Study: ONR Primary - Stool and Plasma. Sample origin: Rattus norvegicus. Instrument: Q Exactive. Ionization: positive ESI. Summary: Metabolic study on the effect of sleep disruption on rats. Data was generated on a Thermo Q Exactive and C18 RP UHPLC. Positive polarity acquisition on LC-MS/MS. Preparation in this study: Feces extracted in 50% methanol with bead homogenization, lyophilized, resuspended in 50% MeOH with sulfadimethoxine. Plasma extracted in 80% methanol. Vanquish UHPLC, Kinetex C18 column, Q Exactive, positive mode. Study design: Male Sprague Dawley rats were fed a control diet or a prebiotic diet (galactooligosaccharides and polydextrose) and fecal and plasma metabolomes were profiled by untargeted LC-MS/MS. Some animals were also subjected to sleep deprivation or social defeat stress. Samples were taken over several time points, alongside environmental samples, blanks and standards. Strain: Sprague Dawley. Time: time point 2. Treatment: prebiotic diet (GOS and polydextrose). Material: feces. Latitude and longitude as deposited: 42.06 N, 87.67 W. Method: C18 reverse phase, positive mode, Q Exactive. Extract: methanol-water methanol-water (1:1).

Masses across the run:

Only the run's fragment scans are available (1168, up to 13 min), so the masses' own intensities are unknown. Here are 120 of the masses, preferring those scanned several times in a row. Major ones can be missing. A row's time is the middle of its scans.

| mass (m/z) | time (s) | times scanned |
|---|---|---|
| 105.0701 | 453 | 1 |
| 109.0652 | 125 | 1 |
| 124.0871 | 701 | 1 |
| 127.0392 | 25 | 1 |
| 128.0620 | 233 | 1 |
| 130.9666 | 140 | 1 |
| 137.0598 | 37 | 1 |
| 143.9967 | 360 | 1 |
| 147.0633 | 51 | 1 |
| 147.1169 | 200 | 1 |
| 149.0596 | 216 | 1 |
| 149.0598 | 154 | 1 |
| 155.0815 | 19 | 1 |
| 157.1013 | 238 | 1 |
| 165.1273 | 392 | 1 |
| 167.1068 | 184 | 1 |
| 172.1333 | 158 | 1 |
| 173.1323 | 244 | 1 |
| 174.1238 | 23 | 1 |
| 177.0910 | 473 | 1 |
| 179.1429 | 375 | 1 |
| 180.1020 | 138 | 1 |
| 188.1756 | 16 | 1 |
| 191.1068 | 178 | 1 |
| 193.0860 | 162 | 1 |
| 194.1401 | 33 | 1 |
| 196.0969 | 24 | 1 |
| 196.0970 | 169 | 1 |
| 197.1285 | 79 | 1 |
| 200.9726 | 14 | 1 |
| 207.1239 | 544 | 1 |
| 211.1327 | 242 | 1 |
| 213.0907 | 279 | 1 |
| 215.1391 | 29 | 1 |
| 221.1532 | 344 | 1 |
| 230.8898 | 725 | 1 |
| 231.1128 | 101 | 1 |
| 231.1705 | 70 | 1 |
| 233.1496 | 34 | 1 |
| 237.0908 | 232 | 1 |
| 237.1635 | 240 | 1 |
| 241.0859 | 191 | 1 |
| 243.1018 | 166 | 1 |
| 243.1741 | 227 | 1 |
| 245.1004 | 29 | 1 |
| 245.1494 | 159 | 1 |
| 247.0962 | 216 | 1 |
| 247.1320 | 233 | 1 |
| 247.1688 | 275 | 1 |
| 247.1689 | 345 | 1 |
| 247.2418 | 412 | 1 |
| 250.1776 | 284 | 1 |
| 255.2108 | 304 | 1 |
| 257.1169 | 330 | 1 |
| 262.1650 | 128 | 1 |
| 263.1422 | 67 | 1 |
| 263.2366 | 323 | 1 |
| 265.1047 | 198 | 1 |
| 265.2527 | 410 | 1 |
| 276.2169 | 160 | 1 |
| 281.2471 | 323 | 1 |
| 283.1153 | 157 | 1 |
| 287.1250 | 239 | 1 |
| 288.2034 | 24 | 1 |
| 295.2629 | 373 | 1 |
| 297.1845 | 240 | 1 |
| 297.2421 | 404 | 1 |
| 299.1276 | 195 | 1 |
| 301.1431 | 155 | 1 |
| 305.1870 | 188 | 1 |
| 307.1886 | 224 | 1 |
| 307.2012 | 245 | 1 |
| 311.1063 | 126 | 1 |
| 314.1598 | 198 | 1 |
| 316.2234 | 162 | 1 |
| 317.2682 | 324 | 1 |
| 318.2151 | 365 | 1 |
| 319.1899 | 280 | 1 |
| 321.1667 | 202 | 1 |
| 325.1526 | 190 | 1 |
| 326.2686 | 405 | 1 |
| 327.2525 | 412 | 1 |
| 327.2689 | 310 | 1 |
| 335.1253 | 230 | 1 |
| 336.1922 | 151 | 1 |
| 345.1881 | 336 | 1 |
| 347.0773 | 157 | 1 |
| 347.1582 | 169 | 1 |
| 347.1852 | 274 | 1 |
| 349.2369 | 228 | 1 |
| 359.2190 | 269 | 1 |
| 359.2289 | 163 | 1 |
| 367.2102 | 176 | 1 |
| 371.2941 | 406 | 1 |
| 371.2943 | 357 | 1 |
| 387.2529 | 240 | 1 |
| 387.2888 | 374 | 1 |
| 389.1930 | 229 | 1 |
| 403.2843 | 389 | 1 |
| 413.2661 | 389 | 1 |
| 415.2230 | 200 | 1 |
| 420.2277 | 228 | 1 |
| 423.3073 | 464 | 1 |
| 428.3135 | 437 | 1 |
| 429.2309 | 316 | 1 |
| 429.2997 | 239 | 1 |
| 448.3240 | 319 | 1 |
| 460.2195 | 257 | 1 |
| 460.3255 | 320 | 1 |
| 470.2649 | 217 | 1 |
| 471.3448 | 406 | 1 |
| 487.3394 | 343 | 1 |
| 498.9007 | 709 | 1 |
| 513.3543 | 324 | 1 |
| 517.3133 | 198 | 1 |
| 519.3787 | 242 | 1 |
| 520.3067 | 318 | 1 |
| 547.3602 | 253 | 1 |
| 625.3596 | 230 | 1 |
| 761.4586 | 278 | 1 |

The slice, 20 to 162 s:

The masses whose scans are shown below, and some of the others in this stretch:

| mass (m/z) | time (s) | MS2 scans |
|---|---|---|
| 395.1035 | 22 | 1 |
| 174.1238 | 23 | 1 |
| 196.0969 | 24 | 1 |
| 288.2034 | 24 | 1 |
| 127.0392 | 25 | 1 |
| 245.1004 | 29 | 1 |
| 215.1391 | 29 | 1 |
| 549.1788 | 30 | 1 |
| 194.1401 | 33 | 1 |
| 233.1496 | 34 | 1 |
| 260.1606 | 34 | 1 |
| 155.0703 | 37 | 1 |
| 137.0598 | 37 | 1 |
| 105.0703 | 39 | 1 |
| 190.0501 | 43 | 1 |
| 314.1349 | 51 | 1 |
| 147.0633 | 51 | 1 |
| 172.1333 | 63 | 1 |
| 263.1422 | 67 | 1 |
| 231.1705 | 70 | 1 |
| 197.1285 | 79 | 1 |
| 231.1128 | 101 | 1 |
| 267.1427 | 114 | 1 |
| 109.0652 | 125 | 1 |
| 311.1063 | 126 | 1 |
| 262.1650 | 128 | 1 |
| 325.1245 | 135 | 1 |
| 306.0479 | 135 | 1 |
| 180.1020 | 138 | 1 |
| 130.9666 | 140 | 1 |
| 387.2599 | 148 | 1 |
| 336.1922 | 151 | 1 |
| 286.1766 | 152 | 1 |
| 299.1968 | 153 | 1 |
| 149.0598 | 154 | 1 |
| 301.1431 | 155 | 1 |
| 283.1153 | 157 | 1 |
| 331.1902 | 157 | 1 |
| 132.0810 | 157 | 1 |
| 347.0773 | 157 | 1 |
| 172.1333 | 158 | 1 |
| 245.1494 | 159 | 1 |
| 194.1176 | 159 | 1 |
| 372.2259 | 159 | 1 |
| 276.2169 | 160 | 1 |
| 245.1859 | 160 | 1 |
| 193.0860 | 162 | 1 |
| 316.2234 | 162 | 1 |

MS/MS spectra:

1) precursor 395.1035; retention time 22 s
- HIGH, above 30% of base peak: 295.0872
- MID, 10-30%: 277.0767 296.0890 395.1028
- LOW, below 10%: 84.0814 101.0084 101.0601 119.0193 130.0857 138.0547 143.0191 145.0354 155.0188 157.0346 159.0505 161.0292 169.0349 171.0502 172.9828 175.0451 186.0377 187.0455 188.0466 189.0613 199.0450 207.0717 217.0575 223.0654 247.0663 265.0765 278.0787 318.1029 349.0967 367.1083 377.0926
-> Candidate ion formulas, none certain: C19H20N2NaO4S+, score 0.17. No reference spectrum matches.

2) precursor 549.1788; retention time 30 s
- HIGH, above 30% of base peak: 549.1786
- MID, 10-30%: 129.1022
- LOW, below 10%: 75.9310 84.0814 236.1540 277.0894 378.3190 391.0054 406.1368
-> Fragments with one fitting formula: 129.1022 C6H13N2O+, 84.0814 C5H10N+. Often a marker: 84.0814 (lysine or pipecolate immonium); isomers are possible. Formula: undetermined. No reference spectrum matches.

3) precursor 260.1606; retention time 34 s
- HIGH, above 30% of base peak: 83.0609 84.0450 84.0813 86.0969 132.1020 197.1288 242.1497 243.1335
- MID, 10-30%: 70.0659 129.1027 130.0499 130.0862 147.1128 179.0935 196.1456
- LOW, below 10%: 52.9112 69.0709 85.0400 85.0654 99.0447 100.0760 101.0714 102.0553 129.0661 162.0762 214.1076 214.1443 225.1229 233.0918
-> Tentatively Gln-Leu, CC(C)CC(NC(=O)C(N)CCC(N)=O)C(=O)O or a related isomer (C11H21N3O4, [M+H]+). Class: Carboxylic acids and derivatives.
Peak formulas, by exact mass:
69.0709: C5H9+
70.0659: C4H8N+
83.0609: C4H7N2+
84.0450: C4H6NO+
84.0813: C5H10N+
85.0400: C3H5N2O+
85.0654: C5H9O+
86.0969: C5H12N+
99.0447: C5H7O2+
100.0760: C5H10NO+
101.0714: C4H9N2O+
102.0553: C4H8NO2+
129.0661: C5H9N2O2+
129.1027: C6H13N2O+
130.0499: C5H8NO3+
130.0862: C6H12NO2+
132.1020: C6H14NO2+
147.1128: C6H15N2O2+
162.0762: C6H12NO4+
179.0935: C10H13NO2+•
196.1456: C10H18N3O+
197.1288: C10H17N2O2+
214.1076: C10H16NO4+
225.1229: C11H17N2O3+
242.1497: C11H20N3O3+
243.1335: C11H19N2O4+

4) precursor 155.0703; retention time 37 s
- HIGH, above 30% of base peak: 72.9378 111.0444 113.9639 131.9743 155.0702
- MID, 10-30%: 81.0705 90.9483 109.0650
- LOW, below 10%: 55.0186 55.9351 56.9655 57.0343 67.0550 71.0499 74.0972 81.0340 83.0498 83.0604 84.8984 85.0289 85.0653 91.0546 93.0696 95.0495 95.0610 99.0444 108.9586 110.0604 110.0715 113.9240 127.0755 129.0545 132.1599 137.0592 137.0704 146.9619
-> Ion formula C8H11O3+; adduct and structure open. This scan alone may not settle the call. Some main peaks are unassigned, so the spectrum may be mixed.

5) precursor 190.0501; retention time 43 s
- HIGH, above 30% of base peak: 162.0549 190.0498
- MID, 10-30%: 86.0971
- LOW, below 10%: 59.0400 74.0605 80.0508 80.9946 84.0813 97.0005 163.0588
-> Ion C10H8NO3+, likely [M+H]+ of C10H7NO3; structure open. This scan alone may not settle the call.
Peak formulas, by exact mass:
162.0549: C9H8NO2+
190.0498: precursor

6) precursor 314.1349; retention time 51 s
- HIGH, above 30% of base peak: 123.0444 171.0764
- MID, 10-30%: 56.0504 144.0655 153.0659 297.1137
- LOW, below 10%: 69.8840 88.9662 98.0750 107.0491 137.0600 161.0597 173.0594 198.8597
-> Fragments with one fitting formula: 171.0764 C7H11N2O3+, 153.0659 C7H9N2O2+, 144.0655 C6H10NO3+, 123.0444 C7H7O2+, 107.0491 C7H7O+. Candidate ion formulas, none certain: C13H20N3O6+, score 0.23. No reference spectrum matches.

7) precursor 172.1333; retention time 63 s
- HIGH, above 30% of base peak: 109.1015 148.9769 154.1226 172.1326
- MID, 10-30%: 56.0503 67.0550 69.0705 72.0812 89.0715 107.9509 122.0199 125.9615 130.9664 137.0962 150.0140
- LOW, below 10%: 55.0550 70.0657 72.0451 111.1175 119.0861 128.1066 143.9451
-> [M+H]+ of C9H17NO2; best candidate, uncertain: gabapentin, NCC1(CC(=O)O)CCCCC1.
Structure candidates for C9H17NO2 [M+H]+, most likely first:
gabapentin, NCC1(CC(=O)O)CCCCC1 (68%)
none of these (32%)
Peak formulas, by exact mass:
55.0550: C4H7+
56.0503: C3H6N+
67.0550: C5H7+
69.0705: C5H9+
70.0657: C4H8N+
72.0451: C3H6NO+
72.0812: C4H10N+
109.1015: C8H13+
111.1175: C8H15+
119.0861: C9H11+
128.1066: C7H14NO+
137.0962: C9H13O+
154.1226: C9H16NO+
172.1326: precursor

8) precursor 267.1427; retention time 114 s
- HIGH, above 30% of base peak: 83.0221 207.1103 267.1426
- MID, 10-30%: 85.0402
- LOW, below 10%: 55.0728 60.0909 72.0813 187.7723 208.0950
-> Fragments with one fitting formula: 85.0402 C3H5N2O+, 72.0813 C4H10N+. Formula: undetermined. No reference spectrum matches.

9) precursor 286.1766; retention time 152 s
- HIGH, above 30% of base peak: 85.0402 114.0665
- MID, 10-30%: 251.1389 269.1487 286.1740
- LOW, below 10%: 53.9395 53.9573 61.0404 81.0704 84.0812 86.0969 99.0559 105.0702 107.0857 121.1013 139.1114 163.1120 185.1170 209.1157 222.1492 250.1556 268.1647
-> Precursor loses H2O + NH3 to 251.1389. Candidate ion formulas, none certain: C13H24N3O4+, score 0.78. If right, neutral C13H23N3O4, [M+H]+. Under C13H24N3O4+: fragment formulas: 251.1389 C13H19N2O3+, 185.1170 C10H17O3+, 163.1120 C11H15O+, 139.1114 C9H15O+, 121.1013 C9H13+, 114.0665 C4H8N3O+, 99.0559 C4H7N2O+, 86.0969 C5H12N+, 85.0402 C3H5N2O+, 84.0812 C5H10N+. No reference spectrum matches.

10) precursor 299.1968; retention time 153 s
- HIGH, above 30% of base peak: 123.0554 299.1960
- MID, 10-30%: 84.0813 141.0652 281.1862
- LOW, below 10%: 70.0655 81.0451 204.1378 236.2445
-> Best ion formula, uncertain: C15H27N2O4+.
Peak formulas, by exact mass:
70.0655: C4H8N+
81.0451: C4H5N2+
84.0813: C5H10N+
123.0554: C6H7N2O+
141.0652: C6H9N2O2+
204.1378: C13H18NO+
281.1862: C15H25N2O3+
299.1960: precursor

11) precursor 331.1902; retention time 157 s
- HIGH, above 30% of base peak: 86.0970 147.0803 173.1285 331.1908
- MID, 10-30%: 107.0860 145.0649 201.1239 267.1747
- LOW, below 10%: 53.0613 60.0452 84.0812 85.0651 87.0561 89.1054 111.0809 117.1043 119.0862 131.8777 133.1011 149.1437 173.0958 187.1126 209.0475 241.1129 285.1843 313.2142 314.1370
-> Precursor loses CH2O2 + H2O to 267.1747. Fragments with one fitting formula: 173.1285 C8H17N2O2+, 133.1011 C10H13+, 119.0862 C9H11+, 111.0809 C7H11O+, 107.0860 C8H11+, 86.0970 C5H12N+, 85.0651 C5H9O+, 84.0812 C5H10N+. Often a marker: 86.0970 (leucine or isoleucine immonium); isomers are possible. Formula: undetermined. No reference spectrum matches.

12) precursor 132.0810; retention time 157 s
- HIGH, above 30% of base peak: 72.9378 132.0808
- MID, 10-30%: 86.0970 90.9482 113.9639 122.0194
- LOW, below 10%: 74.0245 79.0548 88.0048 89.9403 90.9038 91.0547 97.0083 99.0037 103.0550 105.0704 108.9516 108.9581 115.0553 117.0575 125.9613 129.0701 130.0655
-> Best ion formula, uncertain: C9H10N+.

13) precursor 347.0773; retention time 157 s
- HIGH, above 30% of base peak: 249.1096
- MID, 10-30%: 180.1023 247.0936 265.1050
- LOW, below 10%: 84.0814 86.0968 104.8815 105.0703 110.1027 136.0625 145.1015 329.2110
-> Best ion formula, uncertain: C12H20NaO8S+.
Peak formulas, by exact mass:
105.0703: C8H9+
145.1015: C11H13+
249.1096: C12H18NaO4+
265.1050: C12H18NaO5+

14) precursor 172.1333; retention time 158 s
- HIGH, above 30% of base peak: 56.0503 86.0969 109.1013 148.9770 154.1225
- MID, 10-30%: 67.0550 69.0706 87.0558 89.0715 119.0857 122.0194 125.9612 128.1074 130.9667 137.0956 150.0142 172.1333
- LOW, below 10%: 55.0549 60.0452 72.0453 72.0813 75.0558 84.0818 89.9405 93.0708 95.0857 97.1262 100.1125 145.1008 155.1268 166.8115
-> [M+H]+ of C9H17NO2; best candidate, uncertain: gabapentin, NCC1(CC(=O)O)CCCCC1.
Structure candidates for C9H17NO2 [M+H]+, most likely first:
gabapentin, NCC1(CC(=O)O)CCCCC1 (69%)
none of these (31%)
Peak formulas, by exact mass:
55.0549: C4H7+
56.0503: C3H6N+
60.0452: C2H6NO+
67.0550: C5H7+
69.0706: C5H9+
72.0453: C3H6NO+
72.0813: C4H10N+
84.0818: C5H10N+
86.0969: C5H12N+
93.0708: C7H9+
95.0857: C7H11+
100.1125: C6H14N+
109.1013: C8H13+
119.0857: C9H11+
128.1074: C7H14NO+
137.0956: C9H13O+
154.1225: C9H16NO+
172.1333: precursor

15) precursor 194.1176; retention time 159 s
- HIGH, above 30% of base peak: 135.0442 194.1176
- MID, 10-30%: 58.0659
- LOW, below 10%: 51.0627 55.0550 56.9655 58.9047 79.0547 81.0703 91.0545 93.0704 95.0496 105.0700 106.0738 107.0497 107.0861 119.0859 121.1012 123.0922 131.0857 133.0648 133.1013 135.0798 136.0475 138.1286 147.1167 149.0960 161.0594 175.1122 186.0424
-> Ion formula C11H16NO2+; adduct and structure open. This scan alone may not settle the call.
Peak formulas, by exact mass:
79.0547: C6H7+
91.0545: C7H7+
93.0704: C7H9+
95.0496: C6H7O+
105.0700: C8H9+
107.0497: C7H7O+
107.0861: C8H11+
119.0859: C9H11+
121.1012: C9H13+
131.0857: C10H11+
133.0648: C9H9O+
133.1013: C10H13+
135.0442: C8H7O2+
135.0798: C9H11O+
149.0960: C10H13O+
194.1176: precursor

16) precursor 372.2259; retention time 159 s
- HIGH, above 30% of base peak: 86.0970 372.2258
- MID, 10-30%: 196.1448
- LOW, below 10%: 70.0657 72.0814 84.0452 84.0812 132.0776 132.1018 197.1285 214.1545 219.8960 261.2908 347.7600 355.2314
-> Ion C19H31N3NaO3+, likely [M+Na]+ of C19H31N3O3; structure open. Class: Carboxylic acids and derivatives. This ion alone may not settle the call.
Peak formulas, by exact mass:
70.0657: C4H8N+
72.0814: C4H10N+
84.0452: C4H6NO+
84.0812: C5H10N+
86.0970: C5H12N+
132.1018: C6H14NO2+
196.1448: C10H18N3O+
197.1285: C10H17N2O2+
214.1545: C10H20N3O2+
372.2258: precursor

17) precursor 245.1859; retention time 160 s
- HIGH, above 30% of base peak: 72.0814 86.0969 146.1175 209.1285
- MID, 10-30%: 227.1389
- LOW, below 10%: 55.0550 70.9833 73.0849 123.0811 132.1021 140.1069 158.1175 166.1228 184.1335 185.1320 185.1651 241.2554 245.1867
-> Tentatively Isoleucylisoleucine, CCC(C)C(N)C(=O)NC(C(=O)O)C(C)CC or a related isomer (C12H24N2O3, [M+H]+). Class: Carboxylic acids and derivatives.
Peak formulas, by exact mass:
55.0550: C4H7+
72.0814: C4H10N+
86.0969: C5H12N+
140.1069: C8H14NO+
146.1175: C7H16NO2+
166.1228: C10H16NO+
184.1335: C10H18NO2+
245.1867: precursor

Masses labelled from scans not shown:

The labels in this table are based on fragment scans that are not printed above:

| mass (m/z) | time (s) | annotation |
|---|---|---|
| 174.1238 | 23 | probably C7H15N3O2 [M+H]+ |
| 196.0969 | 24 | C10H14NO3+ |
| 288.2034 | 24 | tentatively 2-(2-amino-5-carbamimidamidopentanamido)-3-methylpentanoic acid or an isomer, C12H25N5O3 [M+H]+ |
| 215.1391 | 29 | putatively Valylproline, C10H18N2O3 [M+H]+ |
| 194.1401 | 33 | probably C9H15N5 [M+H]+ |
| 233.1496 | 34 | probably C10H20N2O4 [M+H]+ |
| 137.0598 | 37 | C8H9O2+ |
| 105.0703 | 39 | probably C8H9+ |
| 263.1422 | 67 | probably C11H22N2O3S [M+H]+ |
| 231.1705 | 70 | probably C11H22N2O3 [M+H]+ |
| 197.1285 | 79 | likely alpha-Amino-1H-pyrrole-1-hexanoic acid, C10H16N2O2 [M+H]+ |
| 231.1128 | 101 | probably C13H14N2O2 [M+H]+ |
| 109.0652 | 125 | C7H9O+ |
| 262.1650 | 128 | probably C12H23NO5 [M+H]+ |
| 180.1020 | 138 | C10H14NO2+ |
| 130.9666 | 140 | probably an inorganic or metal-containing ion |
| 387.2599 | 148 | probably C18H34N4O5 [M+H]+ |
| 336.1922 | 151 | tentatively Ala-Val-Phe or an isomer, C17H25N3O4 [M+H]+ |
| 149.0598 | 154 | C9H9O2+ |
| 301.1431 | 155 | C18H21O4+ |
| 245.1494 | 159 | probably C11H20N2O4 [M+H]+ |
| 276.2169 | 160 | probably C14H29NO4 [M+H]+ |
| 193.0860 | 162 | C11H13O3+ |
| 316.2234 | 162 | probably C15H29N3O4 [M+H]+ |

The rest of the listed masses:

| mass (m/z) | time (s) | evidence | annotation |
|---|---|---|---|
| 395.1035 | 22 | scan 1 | unlabelled |
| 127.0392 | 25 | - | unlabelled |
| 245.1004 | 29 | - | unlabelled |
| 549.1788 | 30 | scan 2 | unlabelled |
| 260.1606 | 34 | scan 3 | tentatively Gln-Leu or an isomer, C11H21N3O4 [M+H]+ |
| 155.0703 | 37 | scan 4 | probably C8H11O3+ (the spectrum may be mixed) |
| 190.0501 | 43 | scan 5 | probably C10H7NO3 [M+H]+ |
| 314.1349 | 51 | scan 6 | unlabelled |
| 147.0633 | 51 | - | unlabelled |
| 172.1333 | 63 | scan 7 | tentatively gabapentin, C9H17NO2 [M+H]+ |
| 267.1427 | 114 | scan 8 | unlabelled |
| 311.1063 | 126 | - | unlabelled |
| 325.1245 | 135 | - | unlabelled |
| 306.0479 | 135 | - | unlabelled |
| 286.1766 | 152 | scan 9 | unlabelled |
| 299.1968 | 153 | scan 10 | tentatively C15H27N2O4+ |
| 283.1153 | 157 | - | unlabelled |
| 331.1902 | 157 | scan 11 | unlabelled |
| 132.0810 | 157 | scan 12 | tentatively C9H10N+ |
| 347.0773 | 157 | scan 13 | tentatively C12H20NaO8S+ |
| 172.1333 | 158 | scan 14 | tentatively gabapentin, C9H17NO2 [M+H]+ |
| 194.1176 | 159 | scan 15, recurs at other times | probably C11H16NO2+ (perhaps background, or a peak's tail) |
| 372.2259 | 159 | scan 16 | probably C19H31N3O3 [M+Na]+ |
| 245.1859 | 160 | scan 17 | tentatively Isoleucylisoleucine or an isomer, C12H24N2O3 [M+H]+ |